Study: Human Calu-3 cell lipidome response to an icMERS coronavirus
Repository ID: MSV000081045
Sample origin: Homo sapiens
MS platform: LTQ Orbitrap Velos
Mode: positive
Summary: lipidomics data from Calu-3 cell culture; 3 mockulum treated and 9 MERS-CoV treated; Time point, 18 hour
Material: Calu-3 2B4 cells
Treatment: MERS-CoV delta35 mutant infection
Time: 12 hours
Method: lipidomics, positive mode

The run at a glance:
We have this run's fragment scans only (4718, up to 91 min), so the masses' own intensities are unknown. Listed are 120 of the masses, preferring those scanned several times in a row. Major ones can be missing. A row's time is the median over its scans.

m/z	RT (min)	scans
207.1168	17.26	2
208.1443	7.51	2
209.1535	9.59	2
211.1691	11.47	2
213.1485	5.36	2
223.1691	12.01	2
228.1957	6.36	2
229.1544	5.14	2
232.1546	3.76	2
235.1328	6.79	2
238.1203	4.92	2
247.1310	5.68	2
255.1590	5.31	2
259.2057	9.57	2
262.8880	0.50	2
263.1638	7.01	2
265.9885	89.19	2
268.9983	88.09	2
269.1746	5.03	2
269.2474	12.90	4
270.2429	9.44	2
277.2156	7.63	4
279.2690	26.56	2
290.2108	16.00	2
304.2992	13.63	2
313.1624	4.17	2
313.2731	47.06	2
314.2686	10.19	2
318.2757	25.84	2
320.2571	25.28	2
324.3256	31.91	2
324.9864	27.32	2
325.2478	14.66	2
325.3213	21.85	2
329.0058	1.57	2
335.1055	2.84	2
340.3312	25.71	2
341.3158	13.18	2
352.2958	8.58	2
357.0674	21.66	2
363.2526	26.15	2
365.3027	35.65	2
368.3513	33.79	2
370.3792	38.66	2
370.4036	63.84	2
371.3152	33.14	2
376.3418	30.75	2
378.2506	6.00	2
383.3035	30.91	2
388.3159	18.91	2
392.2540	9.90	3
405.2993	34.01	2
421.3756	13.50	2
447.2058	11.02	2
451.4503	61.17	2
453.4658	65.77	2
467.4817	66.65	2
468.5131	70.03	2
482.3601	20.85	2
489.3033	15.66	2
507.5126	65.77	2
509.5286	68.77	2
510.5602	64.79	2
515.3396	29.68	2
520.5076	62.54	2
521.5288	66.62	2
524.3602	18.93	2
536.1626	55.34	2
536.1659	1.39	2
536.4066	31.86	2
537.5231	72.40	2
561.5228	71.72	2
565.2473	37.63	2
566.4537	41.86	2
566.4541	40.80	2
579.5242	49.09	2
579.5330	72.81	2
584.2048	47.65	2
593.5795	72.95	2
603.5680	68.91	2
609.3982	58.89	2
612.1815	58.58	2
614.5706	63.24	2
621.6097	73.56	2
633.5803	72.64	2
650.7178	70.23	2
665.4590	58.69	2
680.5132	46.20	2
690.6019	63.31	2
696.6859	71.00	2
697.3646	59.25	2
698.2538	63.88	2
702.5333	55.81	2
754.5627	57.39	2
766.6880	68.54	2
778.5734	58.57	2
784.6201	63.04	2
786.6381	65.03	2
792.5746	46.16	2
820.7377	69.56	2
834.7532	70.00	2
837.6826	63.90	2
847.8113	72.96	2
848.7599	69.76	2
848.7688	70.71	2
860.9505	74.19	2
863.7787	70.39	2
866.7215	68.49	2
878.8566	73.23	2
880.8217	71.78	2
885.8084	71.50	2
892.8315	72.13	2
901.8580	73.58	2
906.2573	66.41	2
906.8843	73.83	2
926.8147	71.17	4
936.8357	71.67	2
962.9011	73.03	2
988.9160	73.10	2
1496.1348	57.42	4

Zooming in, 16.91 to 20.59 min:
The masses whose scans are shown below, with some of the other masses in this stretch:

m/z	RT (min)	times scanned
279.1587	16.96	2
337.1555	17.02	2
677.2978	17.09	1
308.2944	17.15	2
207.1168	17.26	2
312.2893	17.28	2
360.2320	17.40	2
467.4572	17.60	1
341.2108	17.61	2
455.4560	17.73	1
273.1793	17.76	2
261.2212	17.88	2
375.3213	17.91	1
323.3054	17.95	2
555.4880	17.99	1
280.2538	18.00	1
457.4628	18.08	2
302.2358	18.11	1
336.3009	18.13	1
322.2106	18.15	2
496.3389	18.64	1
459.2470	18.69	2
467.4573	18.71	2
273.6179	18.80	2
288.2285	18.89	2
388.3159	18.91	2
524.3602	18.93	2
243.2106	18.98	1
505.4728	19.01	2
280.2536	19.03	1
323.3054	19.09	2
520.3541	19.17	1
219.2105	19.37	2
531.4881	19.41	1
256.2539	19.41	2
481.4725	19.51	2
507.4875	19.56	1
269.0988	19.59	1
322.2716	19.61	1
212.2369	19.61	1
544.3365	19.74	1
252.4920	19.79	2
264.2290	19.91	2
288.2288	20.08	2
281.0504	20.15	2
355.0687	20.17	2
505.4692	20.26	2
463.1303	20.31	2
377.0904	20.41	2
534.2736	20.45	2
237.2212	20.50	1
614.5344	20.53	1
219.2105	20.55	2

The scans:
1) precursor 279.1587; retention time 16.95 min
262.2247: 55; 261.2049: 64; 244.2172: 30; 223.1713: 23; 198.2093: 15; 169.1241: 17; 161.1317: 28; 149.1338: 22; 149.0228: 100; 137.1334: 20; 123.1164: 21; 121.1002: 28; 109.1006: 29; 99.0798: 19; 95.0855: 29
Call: Likely formula C16H22O4 ([M+H]+, ion C16H23O4+).
Peak formulas, by exact mass: 161.1317: C12H17+ | 149.0228: C8H5O3+ | 137.1334: C10H17+ | 123.1164: C9H15+ | 121.1002: C9H13+ | 109.1006: C8H13+ | 99.0798: C6H11O+ | 95.0855: C7H11+
Structure candidates for C16H22O4 [M+H]+, most likely first: Dibutyl phthalate, CCCCOC(=O)c1ccccc1C(=O)OCCCC 0.09 | Octyl hydrogen phthalate, CCCCCCCCOC(=O)c1ccccc1C(=O)O 0.04 | Diisobutyl phthalate, CC(C)COC(=O)c1ccccc1C(=O)OCC(C)C 0.03 | not listed 0.84

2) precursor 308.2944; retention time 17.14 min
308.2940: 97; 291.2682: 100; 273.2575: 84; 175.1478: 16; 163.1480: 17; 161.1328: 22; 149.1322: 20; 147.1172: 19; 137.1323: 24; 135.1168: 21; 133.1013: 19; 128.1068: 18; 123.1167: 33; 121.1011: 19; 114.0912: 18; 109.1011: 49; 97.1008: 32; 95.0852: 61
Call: Probably FA 20:2 amide, C20H37NO, as [M+H]+.
Peak formulas, by exact mass: 308.2940: C20H38NO+ (precursor) | 291.2682: C20H35O+ | 273.2575: C20H33+ | 163.1480: C12H19+ | 161.1328: C12H17+ | 149.1322: C11H17+ | 147.1172: C11H15+ | 137.1323: C10H17+ | 135.1168: C10H15+ | 133.1013: C10H13+ | 128.1068: C7H14NO+ | 123.1167: C9H15+ | 121.1011: C9H13+ | 114.0912: C6H12NO+ | 109.1011: C8H13+ | 97.1008: C7H13+ | 95.0852: C7H11+

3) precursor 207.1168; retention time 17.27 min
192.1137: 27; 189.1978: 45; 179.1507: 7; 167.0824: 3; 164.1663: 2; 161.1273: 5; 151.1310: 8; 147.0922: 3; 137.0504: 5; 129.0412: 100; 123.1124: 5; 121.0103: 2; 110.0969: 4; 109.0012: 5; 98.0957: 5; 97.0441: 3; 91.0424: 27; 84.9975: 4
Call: Composition C16H15+; not identified further. This scan alone may not settle the call. Much of the strong signal is not assigned to this ion.

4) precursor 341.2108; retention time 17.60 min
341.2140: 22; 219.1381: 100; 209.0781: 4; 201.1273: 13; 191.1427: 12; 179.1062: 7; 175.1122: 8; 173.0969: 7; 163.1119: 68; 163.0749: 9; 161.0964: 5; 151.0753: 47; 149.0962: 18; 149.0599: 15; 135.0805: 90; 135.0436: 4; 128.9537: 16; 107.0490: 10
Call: Likely formula C22H28O3 ([M+H]+, ion C22H29O3+).
Peak formulas, by exact mass: 341.2140: C22H29O3+ (precursor) | 219.1381: C14H19O2+ | 201.1273: C14H17O+ | 191.1427: C13H19O+ | 179.1062: C11H15O2+ | 175.1122: C12H15O+ | 173.0969: C12H13O+ | 163.1119: C11H15O+ | 163.0749: C10H11O2+ | 161.0964: C11H13O+ | 151.0753: C9H11O2+ | 149.0962: C10H13O+ | 149.0599: C9H9O2+ | 135.0805: C9H11O+ | 135.0436: C8H7O2+ | 107.0490: C7H7O+

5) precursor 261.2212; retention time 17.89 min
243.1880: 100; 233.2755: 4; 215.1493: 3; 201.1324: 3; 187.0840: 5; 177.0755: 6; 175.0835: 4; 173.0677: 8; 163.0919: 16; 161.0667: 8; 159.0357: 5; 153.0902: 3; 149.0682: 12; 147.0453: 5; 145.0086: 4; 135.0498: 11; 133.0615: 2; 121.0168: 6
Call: Composition C18H29O+; not identified further. This scan alone may not settle the call. Much of the strong signal is not assigned to this ion.

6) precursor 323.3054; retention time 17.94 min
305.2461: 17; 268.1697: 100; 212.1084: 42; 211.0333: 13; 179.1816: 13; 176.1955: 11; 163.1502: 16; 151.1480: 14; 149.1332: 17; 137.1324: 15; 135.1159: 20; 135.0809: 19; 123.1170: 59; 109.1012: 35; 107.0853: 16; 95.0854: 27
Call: Tentative composition C20H39N2O+. This ion alone may not settle the call.
Peak formulas, by exact mass: 151.1480: C11H19+ | 149.1332: C11H17+ | 137.1324: C10H17+ | 135.1159: C10H15+ | 135.0809: C9H11O+ | 123.1170: C9H15+ | 109.1012: C8H13+ | 107.0853: C8H11+ | 95.0854: C7H11+

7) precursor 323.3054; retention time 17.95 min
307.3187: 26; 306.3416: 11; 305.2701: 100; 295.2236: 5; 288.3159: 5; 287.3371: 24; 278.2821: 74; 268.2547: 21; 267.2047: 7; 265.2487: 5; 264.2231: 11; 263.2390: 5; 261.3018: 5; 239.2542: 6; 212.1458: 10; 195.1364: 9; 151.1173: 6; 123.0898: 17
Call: Tentative composition C20H39N2O+.

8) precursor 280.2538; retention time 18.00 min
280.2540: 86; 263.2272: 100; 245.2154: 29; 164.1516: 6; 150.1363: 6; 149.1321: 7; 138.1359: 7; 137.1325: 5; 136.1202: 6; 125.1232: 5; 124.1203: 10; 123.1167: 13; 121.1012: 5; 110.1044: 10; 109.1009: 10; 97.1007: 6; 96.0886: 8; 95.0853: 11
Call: Losses from the precursor: NH3 to 263.2272. No confident formula. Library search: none.

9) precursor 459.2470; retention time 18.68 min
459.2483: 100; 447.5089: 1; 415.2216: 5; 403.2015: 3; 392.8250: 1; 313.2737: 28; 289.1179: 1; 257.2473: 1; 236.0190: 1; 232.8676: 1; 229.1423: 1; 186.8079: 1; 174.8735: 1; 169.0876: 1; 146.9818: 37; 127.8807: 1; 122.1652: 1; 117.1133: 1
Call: Tentatively C=COP(=O)(O)OCC(O)COC(=O)CCCCCCCCCCCCCCC or a related isomer (C21H41O7P, [M+Na]+).
Peak formulas, by exact mass: 459.2483: C21H41NaO7P+ (precursor) | 415.2216: C19H37NaO6P+ | 313.2737: C19H37O3+ | 146.9818: C2H5NaO4P+
Structure candidates for C21H41O7P [M+Na]+, most likely first: C=COP(=O)(O)OCC(O)COC(=O)CCCCCCCCCCCCCCC 0.25 | CCCCCCCCCCCCCCCC(=O)OCC(O)COP1(=O)OCCO1 (in silico) 0.10 | not listed 0.65

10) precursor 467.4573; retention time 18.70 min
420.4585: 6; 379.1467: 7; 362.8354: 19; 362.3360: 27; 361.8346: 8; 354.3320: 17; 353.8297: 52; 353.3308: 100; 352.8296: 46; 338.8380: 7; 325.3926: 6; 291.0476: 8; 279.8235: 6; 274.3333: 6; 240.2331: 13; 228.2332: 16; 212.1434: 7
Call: Tentative composition C29H59N2O2+.

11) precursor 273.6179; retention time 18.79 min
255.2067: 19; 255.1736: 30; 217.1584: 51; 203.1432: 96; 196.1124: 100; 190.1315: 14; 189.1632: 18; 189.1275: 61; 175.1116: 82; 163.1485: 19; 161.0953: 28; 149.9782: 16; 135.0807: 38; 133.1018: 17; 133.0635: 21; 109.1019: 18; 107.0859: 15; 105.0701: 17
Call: No confident formula. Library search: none.

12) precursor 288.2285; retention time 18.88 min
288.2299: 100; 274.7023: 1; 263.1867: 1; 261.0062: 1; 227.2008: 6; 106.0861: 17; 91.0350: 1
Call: Tentative composition C17H31NNaO+. This ion alone may not settle the call.

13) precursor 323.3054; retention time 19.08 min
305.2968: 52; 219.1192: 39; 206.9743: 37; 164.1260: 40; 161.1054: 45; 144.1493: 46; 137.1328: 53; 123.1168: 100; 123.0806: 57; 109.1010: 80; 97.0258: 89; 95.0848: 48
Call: Composition C20H39N2O+; not identified further.

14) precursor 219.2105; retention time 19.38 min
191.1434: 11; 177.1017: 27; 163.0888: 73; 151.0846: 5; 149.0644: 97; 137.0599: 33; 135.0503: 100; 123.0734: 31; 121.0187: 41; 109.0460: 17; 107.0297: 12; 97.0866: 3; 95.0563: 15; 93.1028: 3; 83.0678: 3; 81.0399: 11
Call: Composition C16H27+; not identified further. This scan alone may not settle the call. Much of the strong signal is not assigned to this ion.

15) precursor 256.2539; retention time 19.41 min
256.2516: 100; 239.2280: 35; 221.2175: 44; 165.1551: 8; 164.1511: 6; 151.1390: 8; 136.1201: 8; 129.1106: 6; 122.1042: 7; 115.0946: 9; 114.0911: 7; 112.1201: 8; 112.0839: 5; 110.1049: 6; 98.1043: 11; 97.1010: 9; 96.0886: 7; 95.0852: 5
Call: Losses from the precursor: NH3 to 239.2280, H2O + NH3 to 221.2175. No confident formula. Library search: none.

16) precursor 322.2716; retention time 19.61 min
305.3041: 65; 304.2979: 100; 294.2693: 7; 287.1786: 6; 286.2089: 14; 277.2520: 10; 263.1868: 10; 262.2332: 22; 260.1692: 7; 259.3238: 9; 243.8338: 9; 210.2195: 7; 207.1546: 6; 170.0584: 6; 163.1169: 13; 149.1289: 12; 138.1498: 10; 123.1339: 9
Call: Fragments with one fitting formula: 149.1289 C6H17N2O2+. No confident formula. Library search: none.

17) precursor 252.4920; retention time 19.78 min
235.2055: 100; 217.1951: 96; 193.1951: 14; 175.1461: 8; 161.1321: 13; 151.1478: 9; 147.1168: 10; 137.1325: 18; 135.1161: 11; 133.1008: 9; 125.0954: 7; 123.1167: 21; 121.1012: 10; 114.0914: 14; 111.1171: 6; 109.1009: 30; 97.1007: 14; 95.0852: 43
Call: No confident formula. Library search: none.

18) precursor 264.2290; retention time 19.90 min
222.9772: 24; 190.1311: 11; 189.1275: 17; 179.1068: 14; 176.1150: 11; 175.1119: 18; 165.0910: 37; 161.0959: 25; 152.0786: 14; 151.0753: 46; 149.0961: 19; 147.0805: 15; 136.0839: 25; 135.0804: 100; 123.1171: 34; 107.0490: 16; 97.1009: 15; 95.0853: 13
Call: Tentative composition C15H31NNaO+. This ion alone may not settle the call.

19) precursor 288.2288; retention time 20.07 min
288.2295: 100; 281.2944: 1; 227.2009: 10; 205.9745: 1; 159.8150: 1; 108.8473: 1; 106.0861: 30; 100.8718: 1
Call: Composition C17H31NNaO+; not identified further. This ion alone may not settle the call.

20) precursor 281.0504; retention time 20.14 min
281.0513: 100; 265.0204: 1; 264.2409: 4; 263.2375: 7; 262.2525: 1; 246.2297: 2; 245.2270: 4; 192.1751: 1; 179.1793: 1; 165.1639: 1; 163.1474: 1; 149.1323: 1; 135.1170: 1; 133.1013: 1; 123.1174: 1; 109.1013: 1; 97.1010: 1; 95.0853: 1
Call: No confident formula. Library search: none.

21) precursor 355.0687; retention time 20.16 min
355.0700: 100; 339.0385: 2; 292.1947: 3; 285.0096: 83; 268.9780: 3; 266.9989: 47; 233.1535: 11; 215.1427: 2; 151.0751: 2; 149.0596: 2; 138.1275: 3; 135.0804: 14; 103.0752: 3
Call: Likely siloxane background ion.

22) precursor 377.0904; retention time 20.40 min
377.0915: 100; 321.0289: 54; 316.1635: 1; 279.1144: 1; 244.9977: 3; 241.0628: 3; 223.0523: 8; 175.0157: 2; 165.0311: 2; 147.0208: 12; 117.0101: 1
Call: Likely metal adduct ion.

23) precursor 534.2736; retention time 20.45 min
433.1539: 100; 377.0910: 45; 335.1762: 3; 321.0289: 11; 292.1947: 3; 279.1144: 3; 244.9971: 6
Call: No confident formula. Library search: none.

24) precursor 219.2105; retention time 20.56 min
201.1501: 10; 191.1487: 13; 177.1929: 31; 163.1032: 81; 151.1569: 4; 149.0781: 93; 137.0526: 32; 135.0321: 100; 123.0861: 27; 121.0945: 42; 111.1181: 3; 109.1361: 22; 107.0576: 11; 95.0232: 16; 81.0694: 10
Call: Composition C16H27+; not identified further. This scan alone may not settle the call. Much of the strong signal is not assigned to this ion.

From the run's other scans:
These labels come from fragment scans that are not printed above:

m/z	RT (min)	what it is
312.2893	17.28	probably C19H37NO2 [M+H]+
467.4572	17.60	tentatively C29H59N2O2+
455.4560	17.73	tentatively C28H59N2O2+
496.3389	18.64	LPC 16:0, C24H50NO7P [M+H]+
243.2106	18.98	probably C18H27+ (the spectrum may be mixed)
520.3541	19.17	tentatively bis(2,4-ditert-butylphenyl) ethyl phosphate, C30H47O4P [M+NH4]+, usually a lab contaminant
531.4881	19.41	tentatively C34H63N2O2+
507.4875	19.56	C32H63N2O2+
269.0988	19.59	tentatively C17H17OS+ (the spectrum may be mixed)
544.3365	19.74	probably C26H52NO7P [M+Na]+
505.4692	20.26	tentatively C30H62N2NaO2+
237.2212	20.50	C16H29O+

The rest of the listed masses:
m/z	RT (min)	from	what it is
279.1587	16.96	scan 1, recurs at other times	probably C16H22O4 [M+H]+ (perhaps background, or a peak's tail)
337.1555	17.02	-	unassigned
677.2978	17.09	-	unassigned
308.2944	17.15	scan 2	likely FA 20:2 amide, C20H37NO [M+H]+
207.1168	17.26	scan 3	probably C16H15+ (the spectrum may be mixed)
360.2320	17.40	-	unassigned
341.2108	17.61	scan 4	probably C22H28O3 [M+H]+
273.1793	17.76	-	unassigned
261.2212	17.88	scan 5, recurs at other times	probably C18H29O+ (the spectrum may be mixed) (perhaps background, or a peak's tail)
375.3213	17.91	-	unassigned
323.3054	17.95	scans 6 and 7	tentatively C20H39N2O+
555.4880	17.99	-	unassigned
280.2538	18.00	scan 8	unassigned
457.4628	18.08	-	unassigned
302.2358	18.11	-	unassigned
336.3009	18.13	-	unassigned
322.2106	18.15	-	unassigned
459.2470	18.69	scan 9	tentatively C=COP(=O)(O)OCC(O)COC(=O)CCCCCCCCCCCCCCC or an isomer, C21H41O7P [M+Na]+
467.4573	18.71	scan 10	tentatively C29H59N2O2+
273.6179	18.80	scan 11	unassigned
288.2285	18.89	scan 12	tentatively C17H31NNaO+
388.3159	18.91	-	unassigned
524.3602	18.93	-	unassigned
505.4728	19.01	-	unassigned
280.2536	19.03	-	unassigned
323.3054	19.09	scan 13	probably C20H39N2O+
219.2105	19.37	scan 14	probably C16H27+ (the spectrum may be mixed)
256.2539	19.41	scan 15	unassigned
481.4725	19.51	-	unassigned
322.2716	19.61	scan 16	unassigned
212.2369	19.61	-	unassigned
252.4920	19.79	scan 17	unassigned
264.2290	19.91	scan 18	tentatively C15H31NNaO+
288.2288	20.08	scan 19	probably C17H31NNaO+
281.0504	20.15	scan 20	unassigned
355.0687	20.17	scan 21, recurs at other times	probably a siloxane background ion (perhaps background, or a peak's tail)
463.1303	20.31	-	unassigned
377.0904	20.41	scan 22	probably a metal adduct ion
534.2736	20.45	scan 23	unassigned
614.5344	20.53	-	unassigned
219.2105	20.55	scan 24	probably C16H27+ (the spectrum may be mixed)